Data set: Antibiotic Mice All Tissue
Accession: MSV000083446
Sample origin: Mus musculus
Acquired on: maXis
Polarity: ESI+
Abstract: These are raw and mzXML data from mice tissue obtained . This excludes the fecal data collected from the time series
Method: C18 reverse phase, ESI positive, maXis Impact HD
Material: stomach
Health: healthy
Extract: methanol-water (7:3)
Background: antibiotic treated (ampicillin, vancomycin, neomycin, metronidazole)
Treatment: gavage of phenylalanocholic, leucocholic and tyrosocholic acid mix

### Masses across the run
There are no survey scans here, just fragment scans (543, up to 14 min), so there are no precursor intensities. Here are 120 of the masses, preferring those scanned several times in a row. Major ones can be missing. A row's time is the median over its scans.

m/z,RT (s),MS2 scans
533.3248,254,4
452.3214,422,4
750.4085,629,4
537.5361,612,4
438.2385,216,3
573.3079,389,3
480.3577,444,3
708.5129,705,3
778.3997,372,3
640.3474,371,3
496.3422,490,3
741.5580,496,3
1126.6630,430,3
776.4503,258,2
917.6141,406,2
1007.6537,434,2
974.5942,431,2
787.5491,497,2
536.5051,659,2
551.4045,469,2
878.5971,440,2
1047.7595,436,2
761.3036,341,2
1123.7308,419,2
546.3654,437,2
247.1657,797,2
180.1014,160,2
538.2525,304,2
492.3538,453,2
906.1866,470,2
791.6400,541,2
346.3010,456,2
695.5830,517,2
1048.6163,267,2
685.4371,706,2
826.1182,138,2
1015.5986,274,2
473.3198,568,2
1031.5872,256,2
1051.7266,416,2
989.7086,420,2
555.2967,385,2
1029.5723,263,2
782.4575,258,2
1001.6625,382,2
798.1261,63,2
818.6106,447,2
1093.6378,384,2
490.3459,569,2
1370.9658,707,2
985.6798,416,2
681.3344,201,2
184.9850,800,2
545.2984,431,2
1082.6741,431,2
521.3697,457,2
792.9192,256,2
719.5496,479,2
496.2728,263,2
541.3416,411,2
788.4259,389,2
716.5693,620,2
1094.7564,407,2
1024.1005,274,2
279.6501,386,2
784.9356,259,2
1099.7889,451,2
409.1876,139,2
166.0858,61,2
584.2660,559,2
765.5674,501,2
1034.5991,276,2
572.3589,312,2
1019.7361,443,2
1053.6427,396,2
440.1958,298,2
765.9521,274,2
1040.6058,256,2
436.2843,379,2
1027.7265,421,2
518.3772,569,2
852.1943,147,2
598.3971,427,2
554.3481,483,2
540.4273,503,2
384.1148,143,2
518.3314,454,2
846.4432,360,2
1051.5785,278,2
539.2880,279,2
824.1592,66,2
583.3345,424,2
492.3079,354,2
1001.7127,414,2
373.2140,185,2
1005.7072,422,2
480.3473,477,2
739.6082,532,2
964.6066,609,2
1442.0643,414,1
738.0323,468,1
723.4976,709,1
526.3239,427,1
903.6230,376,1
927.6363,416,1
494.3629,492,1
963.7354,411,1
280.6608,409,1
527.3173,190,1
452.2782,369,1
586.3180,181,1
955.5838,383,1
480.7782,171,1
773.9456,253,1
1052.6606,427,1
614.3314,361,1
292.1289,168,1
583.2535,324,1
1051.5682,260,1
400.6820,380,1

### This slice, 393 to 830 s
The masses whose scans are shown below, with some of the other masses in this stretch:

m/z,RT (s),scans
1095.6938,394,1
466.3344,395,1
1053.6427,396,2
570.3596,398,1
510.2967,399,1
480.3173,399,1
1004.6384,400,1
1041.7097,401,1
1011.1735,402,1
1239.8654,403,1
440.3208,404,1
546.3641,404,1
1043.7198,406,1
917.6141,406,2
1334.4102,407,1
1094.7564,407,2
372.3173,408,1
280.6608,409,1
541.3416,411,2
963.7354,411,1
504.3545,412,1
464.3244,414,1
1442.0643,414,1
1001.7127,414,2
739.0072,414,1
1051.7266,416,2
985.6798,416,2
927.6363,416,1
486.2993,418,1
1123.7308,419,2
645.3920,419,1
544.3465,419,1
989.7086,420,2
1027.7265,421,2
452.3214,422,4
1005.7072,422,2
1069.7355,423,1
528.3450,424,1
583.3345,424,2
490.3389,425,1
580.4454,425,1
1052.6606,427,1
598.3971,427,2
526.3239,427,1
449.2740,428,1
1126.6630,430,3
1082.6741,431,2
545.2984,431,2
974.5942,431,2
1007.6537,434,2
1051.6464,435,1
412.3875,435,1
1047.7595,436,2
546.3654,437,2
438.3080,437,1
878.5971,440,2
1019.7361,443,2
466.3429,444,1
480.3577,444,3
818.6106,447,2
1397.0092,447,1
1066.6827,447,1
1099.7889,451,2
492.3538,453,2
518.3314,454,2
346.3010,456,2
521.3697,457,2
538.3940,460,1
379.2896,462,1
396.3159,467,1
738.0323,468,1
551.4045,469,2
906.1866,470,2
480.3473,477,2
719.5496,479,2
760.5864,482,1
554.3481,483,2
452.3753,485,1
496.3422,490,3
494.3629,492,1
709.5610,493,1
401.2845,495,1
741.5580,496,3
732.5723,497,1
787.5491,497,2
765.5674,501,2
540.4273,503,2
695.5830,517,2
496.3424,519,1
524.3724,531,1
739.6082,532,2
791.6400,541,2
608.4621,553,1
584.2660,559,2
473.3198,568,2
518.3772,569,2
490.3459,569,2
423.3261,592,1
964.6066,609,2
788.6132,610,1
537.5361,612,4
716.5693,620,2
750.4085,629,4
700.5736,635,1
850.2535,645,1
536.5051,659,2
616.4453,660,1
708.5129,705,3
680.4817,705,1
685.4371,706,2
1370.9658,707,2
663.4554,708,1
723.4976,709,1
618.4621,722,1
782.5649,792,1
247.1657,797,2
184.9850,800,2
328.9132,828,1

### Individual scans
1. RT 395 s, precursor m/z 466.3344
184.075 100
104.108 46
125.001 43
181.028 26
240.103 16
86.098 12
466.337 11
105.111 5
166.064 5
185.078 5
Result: Composition C23H49NO6P+; not identified further.

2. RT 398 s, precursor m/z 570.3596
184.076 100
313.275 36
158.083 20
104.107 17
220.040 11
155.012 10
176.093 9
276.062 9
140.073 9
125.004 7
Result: C30H53NO7P+; most likely C30H52NO7P as [M+H]+. No structure assigned. Class: Glycerophospholipids.
Assigned peaks: 104.107 C5H14NO+; 158.083 C7H12NO3+; 176.093 C7H14NO4+; 184.076 C12H10NO+; 313.275 C19H37O3+

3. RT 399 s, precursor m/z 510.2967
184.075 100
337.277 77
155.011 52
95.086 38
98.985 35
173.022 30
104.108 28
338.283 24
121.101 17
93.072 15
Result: Low-mass fragments fit 104.108 C5H14NO+, 95.086 C7H11+.

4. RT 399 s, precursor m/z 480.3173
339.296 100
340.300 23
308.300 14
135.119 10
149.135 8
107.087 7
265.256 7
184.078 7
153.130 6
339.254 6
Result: Neutral losses: C2H8NO4P to 339.296. Low-mass fragments fit 107.087 C8H11+.

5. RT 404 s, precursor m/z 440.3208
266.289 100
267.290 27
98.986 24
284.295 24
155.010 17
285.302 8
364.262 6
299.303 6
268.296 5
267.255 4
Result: Best ion formula, uncertain: C28H42NO3+. This scan alone may not settle the call. Some main peaks are unassigned, so the spectrum may be mixed.

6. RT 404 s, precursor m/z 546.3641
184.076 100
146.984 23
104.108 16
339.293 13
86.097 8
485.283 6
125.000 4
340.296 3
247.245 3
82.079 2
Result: Tentatively the lipid LPC 20:3 (C28H52NO7P, [M+H]+).
Assigned peaks: 86.097 C5H12N+; 104.108 C5H14NO+; 125.000 C2H6O4P+; 146.984 C4H4O4P+; 184.076 C12H10NO+

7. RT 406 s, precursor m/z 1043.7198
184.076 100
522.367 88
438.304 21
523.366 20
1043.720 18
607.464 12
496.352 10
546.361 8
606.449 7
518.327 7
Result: Composition C52H105N2O14P2+; not identified further. Class: Glycerophospholipids.
Assigned peaks: 184.076 C12H10NO+; 606.449 C32H65NO7P+

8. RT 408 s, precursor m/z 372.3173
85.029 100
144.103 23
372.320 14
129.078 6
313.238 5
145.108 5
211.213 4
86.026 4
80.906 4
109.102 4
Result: Low-mass fragments fit 144.103 C7H14NO2+, 85.029 C4H5O2+.

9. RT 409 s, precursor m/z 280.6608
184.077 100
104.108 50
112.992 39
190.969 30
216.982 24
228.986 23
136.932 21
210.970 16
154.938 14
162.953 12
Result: No annotation.

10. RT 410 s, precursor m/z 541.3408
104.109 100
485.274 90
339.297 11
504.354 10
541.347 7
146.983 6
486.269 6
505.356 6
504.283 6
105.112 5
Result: Neutral losses: C4H8 to 485.274. Low-mass fragments fit 104.109 C5H14NO+.

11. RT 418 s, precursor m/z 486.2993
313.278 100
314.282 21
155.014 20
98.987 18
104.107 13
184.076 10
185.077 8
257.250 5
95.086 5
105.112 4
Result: C23H46NNaO6P+; most likely C23H46NO6P as [M+Na]+. No structure assigned. This scan alone may not settle the call.
Assigned peaks: 95.086 C7H11+; 104.107 C5H14NO+; 184.076 C12H10NO+; 257.250 C16H33O2+

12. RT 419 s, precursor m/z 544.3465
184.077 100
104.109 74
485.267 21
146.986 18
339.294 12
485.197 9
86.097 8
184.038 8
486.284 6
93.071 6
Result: Best ion formula, uncertain: C26H52NNaO7P+. Class: Glycerophospholipids.
Assigned peaks: 86.097 C5H12N+; 93.071 C7H9+; 184.077 C12H10NO+; 485.267 C23H43NaO7P+ (C3H9N lost)

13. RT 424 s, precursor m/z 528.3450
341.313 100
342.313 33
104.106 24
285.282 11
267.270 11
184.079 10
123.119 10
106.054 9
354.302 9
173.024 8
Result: Best ion formula, uncertain: C26H52NNaO6P+. This ion alone may not settle the call.

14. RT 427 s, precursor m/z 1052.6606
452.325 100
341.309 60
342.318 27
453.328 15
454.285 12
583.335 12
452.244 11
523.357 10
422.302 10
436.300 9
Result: Tentatively the lipid LPC 18:3 (C26H48NO7P, [2M+NH4]+). This ion alone may not settle the call.
Assigned peaks: 342.318 C24H40N+

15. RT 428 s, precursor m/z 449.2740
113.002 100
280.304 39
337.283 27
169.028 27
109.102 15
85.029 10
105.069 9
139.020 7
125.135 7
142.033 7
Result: Low-mass fragments fit 109.102 C8H13+, 85.029 C4H5O2+.

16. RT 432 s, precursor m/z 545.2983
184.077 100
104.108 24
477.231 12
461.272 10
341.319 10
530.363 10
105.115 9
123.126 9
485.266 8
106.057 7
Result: Neutral losses: C5H8 to 477.231. Low-mass fragments fit 105.115 C3H13N4+, 104.108 C5H14NO+.

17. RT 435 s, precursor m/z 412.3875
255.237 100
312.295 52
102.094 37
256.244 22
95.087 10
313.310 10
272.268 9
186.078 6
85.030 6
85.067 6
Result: Low-mass fragments fit 95.087 C7H11+.

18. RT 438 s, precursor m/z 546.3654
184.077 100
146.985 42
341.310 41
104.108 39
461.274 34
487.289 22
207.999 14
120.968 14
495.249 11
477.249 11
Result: Neutral losses: C3H9N to 487.289. Low-mass fragments fit 104.108 C5H14NO+.

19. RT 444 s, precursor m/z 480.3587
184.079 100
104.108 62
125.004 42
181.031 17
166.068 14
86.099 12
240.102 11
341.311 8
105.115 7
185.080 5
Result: Low-mass fragments fit 105.115 C3H13N4+, 104.108 C5H14NO+.

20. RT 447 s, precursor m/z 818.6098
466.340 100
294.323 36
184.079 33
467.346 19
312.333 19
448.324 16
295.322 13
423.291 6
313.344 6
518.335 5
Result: Best ion formula, uncertain: C48H85NO7P+.

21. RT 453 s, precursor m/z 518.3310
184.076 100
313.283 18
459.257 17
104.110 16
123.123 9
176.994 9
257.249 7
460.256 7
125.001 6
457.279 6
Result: Best ion formula, uncertain: C26H49NO7P+. This scan alone may not settle the call.
Assigned peaks: 125.001 C2H6O4P+; 176.994 C5H6O5P+; 184.076 C12H10NO+; 257.249 C16H33O2+

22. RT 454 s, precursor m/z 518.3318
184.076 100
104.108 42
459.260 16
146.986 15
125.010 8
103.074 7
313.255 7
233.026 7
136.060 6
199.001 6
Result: Tentatively the lipid LPC 18:3 (C26H48NO7P, [M+H]+). This scan alone may not settle the call.
Assigned peaks: 103.074 C5H11O2+; 104.108 C5H14NO+; 136.060 C4H10NO4+; 184.076 C12H10NO+

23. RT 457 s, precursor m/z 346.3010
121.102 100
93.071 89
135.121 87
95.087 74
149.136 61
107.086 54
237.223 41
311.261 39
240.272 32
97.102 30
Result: Neutral losses: H2O + NH3 to 311.261. Low-mass fragments fit 121.102 C9H13+, 97.102 C7H13+, 95.087 C7H11+, 93.071 C7H9+.

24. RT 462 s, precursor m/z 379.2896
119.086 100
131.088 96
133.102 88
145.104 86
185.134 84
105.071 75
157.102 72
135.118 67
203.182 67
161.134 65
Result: C23H39O4+; most likely C23H38O4 as [M+H]+. No structure assigned. Class: Glycerolipids.
Assigned peaks: 105.071 C8H9+; 119.086 C9H11+; 133.102 C10H13+; 135.118 C10H15+; 157.102 C12H13+; 161.134 C12H17+; 185.134 C14H17+; 203.182 C15H23+

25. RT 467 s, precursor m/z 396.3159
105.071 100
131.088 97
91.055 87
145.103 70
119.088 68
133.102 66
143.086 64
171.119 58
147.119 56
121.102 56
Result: Comes out with scan 24, and together they fit one molecule, C23H38O4, as [M+H]+ there and [M+NH4]+ here. Probably MG 20:4, C23H38O4, as [M+NH4]+.
Assigned peaks: 91.055 C7H7+; 105.071 C8H9+; 121.102 C9H13+; 133.102 C10H13+; 143.086 C11H11+; 145.103 C11H13+

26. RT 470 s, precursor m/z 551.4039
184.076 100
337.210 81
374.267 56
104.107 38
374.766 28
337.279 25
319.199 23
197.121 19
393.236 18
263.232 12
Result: Low-mass fragments fit 104.107 C5H14NO+.

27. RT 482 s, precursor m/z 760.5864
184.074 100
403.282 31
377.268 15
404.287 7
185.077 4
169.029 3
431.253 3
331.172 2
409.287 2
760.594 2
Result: PC 34:1, C42H82NO8P, [M+H]+; phosphatidylcholine by its class-specific fragments.
Assigned peaks: 377.268 C23H37O4+; 403.282 C25H39O4+

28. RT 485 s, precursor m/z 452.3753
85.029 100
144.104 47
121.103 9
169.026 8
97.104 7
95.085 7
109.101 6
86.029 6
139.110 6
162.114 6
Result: Composition C27H50NO4+; not identified further. Class: Fatty Acyls.
Assigned peaks: 85.029 C4H5O2+; 95.085 C7H11+; 109.101 C8H13+; 121.103 C9H13+; 139.110 C9H15O+; 162.114 C7H16NO3+

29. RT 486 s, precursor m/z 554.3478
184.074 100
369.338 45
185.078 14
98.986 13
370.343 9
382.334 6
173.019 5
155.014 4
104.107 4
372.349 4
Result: Tentatively the lipid LPS 20:0 (C26H52NO9P, [M+H]+). This scan alone may not settle the call.
Assigned peaks: 104.107 C5H14NO+; 173.019 C3H10O6P+; 369.338 C23H45O3+; 382.334 C23H44NO3+

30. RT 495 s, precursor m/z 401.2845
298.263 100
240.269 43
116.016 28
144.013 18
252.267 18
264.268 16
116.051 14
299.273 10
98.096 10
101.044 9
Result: C21H41N2O3S+; most likely C21H40N2O3S as [M+H]+. No structure assigned. Class: Carboxylic acids and derivatives.
Assigned peaks: 98.096 C6H12N+; 101.044 C5H9S+; 116.016 C4H6NOS+; 144.013 C5H6NO2S+; 240.269 C16H34N+; 252.267 C17H34N+; 264.268 C18H34N+; 299.273 C19H39S+
Ranked candidates for C21H40N2O3S [M+H]+: 18% CCCCCCCCCCCCCCCC1NC(C(=O)NCC(=O)O)CS1 (in silico); 82% not listed

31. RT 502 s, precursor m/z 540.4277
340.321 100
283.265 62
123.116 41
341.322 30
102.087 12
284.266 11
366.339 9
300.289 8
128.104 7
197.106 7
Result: C31H58NO6+; most likely C31H57NO6 as [M+H]+. No structure assigned. Class: Fatty Acyls.
Assigned peaks: 123.116 C9H15+; 283.265 C18H35O2+; 300.289 C18H38NO2+; 340.321 C21H42NO2+; 366.339 C23H44NO2+
Ranked candidates for C31H57NO6 [M+H]+: 23% CCCCCCCCCCCCCCCC(=O)OCCN1C(C)(C)CC(OC(=O)CCC(=O)O)CC1(C)C (in silico); 77% not listed

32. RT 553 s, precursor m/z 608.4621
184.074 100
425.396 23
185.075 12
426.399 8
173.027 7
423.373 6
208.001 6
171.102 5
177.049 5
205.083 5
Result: Probably LPC 24:0, C32H66NO7P, as [M+H]+.
Assigned peaks: 171.102 C9H15O3+; 425.396 C27H53O3+

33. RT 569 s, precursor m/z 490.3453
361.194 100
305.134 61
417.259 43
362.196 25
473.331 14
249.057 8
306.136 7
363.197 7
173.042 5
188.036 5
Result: Best ion formula, uncertain: C29H49NO3P+.
Assigned peaks: 361.194 C21H30O3P+; 417.259 C25H38O3P+ (C4H11N lost)
Ranked candidates for C29H45O3P [M+NH4]+: 24% CC(C)(C)c1ccc(OP(C)(=O)Oc2ccc(C(C)(C)C)cc2C(C)(C)C)c(C(C)(C)C)c1; 7% bis(2,4-ditert-butylphenyl) methyl phosphite, COP(Oc1ccc(C(C)(C)C)cc1C(C)(C)C)Oc1ccc(C(C)(C)C)cc1C(C)(C)C; 69% not listed

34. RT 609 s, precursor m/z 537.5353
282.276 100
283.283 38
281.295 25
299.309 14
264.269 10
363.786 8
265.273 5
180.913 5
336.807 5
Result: Tentatively N-[2-(hexadecanoylamino)ethyl]hexadecanamide, CCCCCCCCCCCCCCCC(=O)NCCNC(=O)CCCCCCCCCCCCCCC or a related isomer (C34H68N2O2, [M+H]+). Class: Fatty Acyls.
Assigned peaks: 264.269 C18H34N+; 281.295 C18H37N2+; 282.276 C18H36NO+

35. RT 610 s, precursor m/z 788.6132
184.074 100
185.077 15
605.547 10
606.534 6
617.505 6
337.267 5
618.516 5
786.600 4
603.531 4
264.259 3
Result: C44H87NO8P+; most likely C44H86NO8P as [M+H]+. No structure assigned. Class: Glycerophospholipids.
Assigned peaks: 618.516 C35H73NO5P+

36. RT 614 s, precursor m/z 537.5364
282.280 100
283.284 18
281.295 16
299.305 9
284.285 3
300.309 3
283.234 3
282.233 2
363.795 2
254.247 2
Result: Tentatively N-[2-(hexadecanoylamino)ethyl]hexadecanamide, CCCCCCCCCCCCCCCC(=O)NCCNC(=O)CCCCCCCCCCCCCCC or a related isomer (C34H68N2O2, [M+H]+). Class: Fatty Acyls.
Assigned peaks: 281.295 C18H37N2+; 282.280 C18H36NO+; 299.305 C18H39N2O+

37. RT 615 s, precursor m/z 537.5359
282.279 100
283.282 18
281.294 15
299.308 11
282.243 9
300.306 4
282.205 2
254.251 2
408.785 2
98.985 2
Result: Tentatively N-[2-(hexadecanoylamino)ethyl]hexadecanamide, CCCCCCCCCCCCCCCC(=O)NCCNC(=O)CCCCCCCCCCCCCCC or a related isomer (C34H68N2O2, [M+H]+). Class: Fatty Acyls.
Assigned peaks: 281.294 C18H37N2+; 282.243 C17H32NO2+; 282.279 C18H36NO+; 299.308 C18H39N2O+

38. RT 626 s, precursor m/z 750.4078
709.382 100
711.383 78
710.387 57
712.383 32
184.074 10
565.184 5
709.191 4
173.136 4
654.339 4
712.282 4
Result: Tentative formulas, best first: C39H60NO13+ 0.19.

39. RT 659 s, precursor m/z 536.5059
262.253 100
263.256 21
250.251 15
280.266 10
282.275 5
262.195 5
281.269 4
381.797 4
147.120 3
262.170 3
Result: Tentatively the lipid Cer 34:2;O2 (C34H65NO3, [M+H]+).
Assigned peaks: 250.251 C17H32N+; 262.253 C18H32N+; 280.266 C18H34NO+

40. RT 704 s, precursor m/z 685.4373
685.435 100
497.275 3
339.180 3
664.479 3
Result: Best ion formula, uncertain: C42H63NaO4P+. This ion alone may not settle the call.

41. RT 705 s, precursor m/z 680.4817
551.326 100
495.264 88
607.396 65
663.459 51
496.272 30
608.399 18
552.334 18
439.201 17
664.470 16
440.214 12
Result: [M+NH4]+ of C42H63O4P, probably Tris(2,4-di-tert-butylphenyl)phosphate, CC(C)(C)c1ccc(OP(=O)(Oc2ccc(C(C)(C)C)cc2C(C)(C)C)Oc2ccc(C(C)(C)C)cc2C(C)(C)C)c(C(C)(C)C)c1. Class: Organic phosphoric acids and derivatives.
Assigned peaks: 439.201 C26H32O4P+; 495.264 C30H40O4P+; 551.326 C34H48O4P+; 607.396 C38H56O4P+ (C4H11N lost); 663.459 C42H64O4P+ (NH3 lost)
Ranked candidates for C42H63O4P [M+NH4]+: 81% Tris(2,4-di-tert-butylphenyl)phosphate, CC(C)(C)c1ccc(OP(=O)(Oc2ccc(C(C)(C)C)cc2C(C)(C)C)Oc2ccc(C(C)(C)C)cc2C(C)(C)C)c(C(C)(C)C)c1; 19% not listed

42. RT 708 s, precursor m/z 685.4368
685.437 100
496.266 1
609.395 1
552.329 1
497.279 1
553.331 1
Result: Elutes with scan 41, and the two masses fit one molecule, C42H63O4P, as [M+NH4]+ there and [M+Na]+ here. [M+Na]+ of C42H63O4P, probably Tris(2,4-di-tert-butylphenyl)phosphate, CC(C)(C)c1ccc(OP(=O)(Oc2ccc(C(C)(C)C)cc2C(C)(C)C)Oc2ccc(C(C)(C)C)cc2C(C)(C)C)c(C(C)(C)C)c1. Class: Organic phosphoric acids and derivatives. This ion alone may not settle the call.

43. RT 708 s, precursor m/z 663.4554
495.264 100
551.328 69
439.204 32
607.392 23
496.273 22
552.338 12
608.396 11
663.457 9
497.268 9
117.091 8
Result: Appears at about the same time as scan 41, and together they fit one molecule, C42H63O4P, as [M+NH4]+ there and [M+H]+ here. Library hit: Tris(2,4-di-tert-butylphenyl)phosphate; C42H63O4P; [M+H]+; CC(C)(C)c1ccc(OP(=O)(Oc2ccc(C(C)(C)C)cc2C(C)(C)C)Oc2ccc(C(C)(C)C)cc2C(C)(C)C)c(C(C)(C)C)c1. Compound class: Organic acids and derivatives / Organic phosphoric acids and derivatives.
Assigned peaks: 439.204 C26H32O4P+; 495.264 C30H40O4P+; 551.328 C34H48O4P+; 607.392 C38H56O4P+ (C4H8 lost); 663.457 C42H64O4P+ precursor

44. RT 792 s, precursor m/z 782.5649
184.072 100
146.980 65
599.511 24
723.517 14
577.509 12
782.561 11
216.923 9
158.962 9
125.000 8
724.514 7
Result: Best ion formula, uncertain: C42H82NNaO8P+. Class: Glycerophospholipids.

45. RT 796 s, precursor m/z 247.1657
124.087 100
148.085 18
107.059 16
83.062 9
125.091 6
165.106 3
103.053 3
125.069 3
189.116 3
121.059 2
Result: Best ion formula, uncertain: C12H19N6+.
Assigned peaks: 83.062 C4H7N2+; 107.059 C6H7N2+; 124.087 C6H10N3+

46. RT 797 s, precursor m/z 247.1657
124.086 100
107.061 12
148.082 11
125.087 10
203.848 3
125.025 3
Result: Best ion formula, uncertain: C12H19N6+.
Assigned peaks: 107.061 C6H7N2+; 124.086 C6H10N3+

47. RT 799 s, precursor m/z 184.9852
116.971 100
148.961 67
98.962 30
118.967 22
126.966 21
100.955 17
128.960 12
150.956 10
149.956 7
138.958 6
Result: Reads as inorganic or metal-containing ion.

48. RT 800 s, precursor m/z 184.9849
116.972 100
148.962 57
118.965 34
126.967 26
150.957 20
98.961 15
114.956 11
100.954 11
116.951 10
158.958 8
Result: Reads as inorganic or metal-containing ion.

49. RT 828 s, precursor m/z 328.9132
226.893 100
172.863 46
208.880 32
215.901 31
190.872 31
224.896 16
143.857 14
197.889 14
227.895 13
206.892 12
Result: Reads as inorganic or metal-containing ion.

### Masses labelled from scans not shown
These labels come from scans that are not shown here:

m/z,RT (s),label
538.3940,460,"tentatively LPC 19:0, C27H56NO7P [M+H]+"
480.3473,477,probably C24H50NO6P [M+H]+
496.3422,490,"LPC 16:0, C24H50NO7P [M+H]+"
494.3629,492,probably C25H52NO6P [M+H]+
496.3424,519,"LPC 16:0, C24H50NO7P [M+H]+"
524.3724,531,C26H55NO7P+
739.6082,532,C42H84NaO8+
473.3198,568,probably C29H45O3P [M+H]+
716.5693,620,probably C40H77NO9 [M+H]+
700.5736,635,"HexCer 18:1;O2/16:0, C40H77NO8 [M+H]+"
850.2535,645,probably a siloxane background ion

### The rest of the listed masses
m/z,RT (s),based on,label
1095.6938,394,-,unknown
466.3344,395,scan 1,probably C23H49NO6P+
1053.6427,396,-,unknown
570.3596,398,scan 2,probably C30H52NO7P [M+H]+
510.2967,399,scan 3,unknown
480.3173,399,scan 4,unknown
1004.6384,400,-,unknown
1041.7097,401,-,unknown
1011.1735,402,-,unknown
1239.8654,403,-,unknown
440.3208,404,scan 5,tentatively C28H42NO3+ (the spectrum may be mixed)
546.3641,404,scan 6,"tentatively LPC 20:3, C28H52NO7P [M+H]+"
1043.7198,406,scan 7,C52H105N2O14P2+
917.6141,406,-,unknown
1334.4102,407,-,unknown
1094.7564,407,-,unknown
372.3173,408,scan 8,unknown
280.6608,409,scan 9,unknown
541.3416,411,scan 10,unknown
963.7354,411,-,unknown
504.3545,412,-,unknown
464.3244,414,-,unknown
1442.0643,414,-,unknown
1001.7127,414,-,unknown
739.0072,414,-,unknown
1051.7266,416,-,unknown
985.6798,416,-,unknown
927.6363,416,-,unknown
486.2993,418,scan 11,probably C23H46NO6P [M+Na]+
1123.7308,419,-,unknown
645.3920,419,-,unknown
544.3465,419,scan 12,tentatively C26H52NNaO7P+
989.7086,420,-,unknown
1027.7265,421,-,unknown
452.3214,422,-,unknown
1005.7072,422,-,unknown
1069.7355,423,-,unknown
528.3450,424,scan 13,tentatively C26H52NNaO6P+
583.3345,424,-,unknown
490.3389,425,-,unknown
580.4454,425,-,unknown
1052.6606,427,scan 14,"tentatively LPC 18:3, C26H48NO7P [2M+NH4]+"
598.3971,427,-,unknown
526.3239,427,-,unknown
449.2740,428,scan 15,unknown
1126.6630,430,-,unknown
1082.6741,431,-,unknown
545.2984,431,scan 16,unknown
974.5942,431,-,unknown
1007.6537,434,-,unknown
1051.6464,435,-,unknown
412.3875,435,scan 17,unknown
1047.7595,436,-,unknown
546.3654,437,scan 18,unknown
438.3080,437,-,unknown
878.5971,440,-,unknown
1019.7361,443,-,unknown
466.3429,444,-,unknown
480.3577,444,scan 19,unknown
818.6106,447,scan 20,tentatively C48H85NO7P+
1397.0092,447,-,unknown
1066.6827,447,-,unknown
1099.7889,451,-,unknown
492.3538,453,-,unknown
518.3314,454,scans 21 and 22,"tentatively LPC 18:3, C26H48NO7P [M+H]+"
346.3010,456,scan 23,unknown
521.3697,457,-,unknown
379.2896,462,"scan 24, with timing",probably [M+H]+ of the molecule that gives 396.3159 (likely MG 20:4)
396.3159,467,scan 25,"likely MG 20:4, C23H38O4 [M+NH4]+"
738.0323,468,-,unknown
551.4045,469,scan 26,unknown
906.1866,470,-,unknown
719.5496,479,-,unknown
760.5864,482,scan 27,"PC 34:1, C42H82NO8P [M+H]+"
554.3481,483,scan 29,"tentatively LPS 20:0, C26H52NO9P [M+H]+"
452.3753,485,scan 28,C27H50NO4+
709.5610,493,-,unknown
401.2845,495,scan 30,probably C21H40N2O3S [M+H]+
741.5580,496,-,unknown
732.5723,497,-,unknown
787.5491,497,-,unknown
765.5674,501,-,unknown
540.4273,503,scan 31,probably C31H57NO6 [M+H]+
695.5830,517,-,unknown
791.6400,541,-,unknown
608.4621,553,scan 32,"likely LPC 24:0, C32H66NO7P [M+H]+"
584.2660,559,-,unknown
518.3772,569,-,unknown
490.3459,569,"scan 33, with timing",probably [M+NH4]+ of the molecule that gives 473.3198 (C29H45O3P)
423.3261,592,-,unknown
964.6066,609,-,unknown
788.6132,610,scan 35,probably C44H86NO8P [M+H]+
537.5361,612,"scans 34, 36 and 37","tentatively N-[2-(hexadecanoylamino)ethyl]hexadecanamide or an isomer, C34H68N2O2 [M+H]+, usually a lab contaminant"
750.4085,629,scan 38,unknown
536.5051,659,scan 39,"tentatively Cer 34:2;O2, C34H65NO3 [M+H]+"
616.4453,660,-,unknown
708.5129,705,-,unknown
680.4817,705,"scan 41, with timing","probably [M+NH4]+ of the molecule that gives 663.4554 (putatively Tris(2,4-di-tert-butylphenyl)phosphate), usually a lab contaminant"
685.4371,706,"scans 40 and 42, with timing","probably [M+Na]+ of the molecule that gives 663.4554 (putatively Tris(2,4-di-tert-butylphenyl)phosphate), usually a lab contaminant"
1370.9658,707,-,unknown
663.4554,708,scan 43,"putatively Tris(2,4-di-tert-butylphenyl)phosphate, C42H63O4P [M+H]+, usually a lab contaminant"
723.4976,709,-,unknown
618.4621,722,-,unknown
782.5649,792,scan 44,tentatively C42H82NNaO8P+
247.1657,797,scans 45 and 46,tentatively C12H19N6+
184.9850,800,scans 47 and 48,probably an inorganic or metal-containing ion
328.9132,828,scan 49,probably an inorganic or metal-containing ion

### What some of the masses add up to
- At 467 s, 2 masses probably come from one molecule, likely MG 20:4 (C23H38O4): 396.3159 [M+NH4]+ and 379.2896 [M+H]+.
- At 568 s, 2 masses probably come from one molecule, C29H45O3P: 473.3198 [M+H]+ and 490.3459 [M+NH4]+.
- At 708 s, 3 masses probably come from one molecule, putatively Tris(2,4-di-tert-butylphenyl)phosphate (C42H63O4P), usually a lab contaminant: 663.4554 [M+H]+, 685.4371 [M+Na]+ and 680.4817 [M+NH4]+.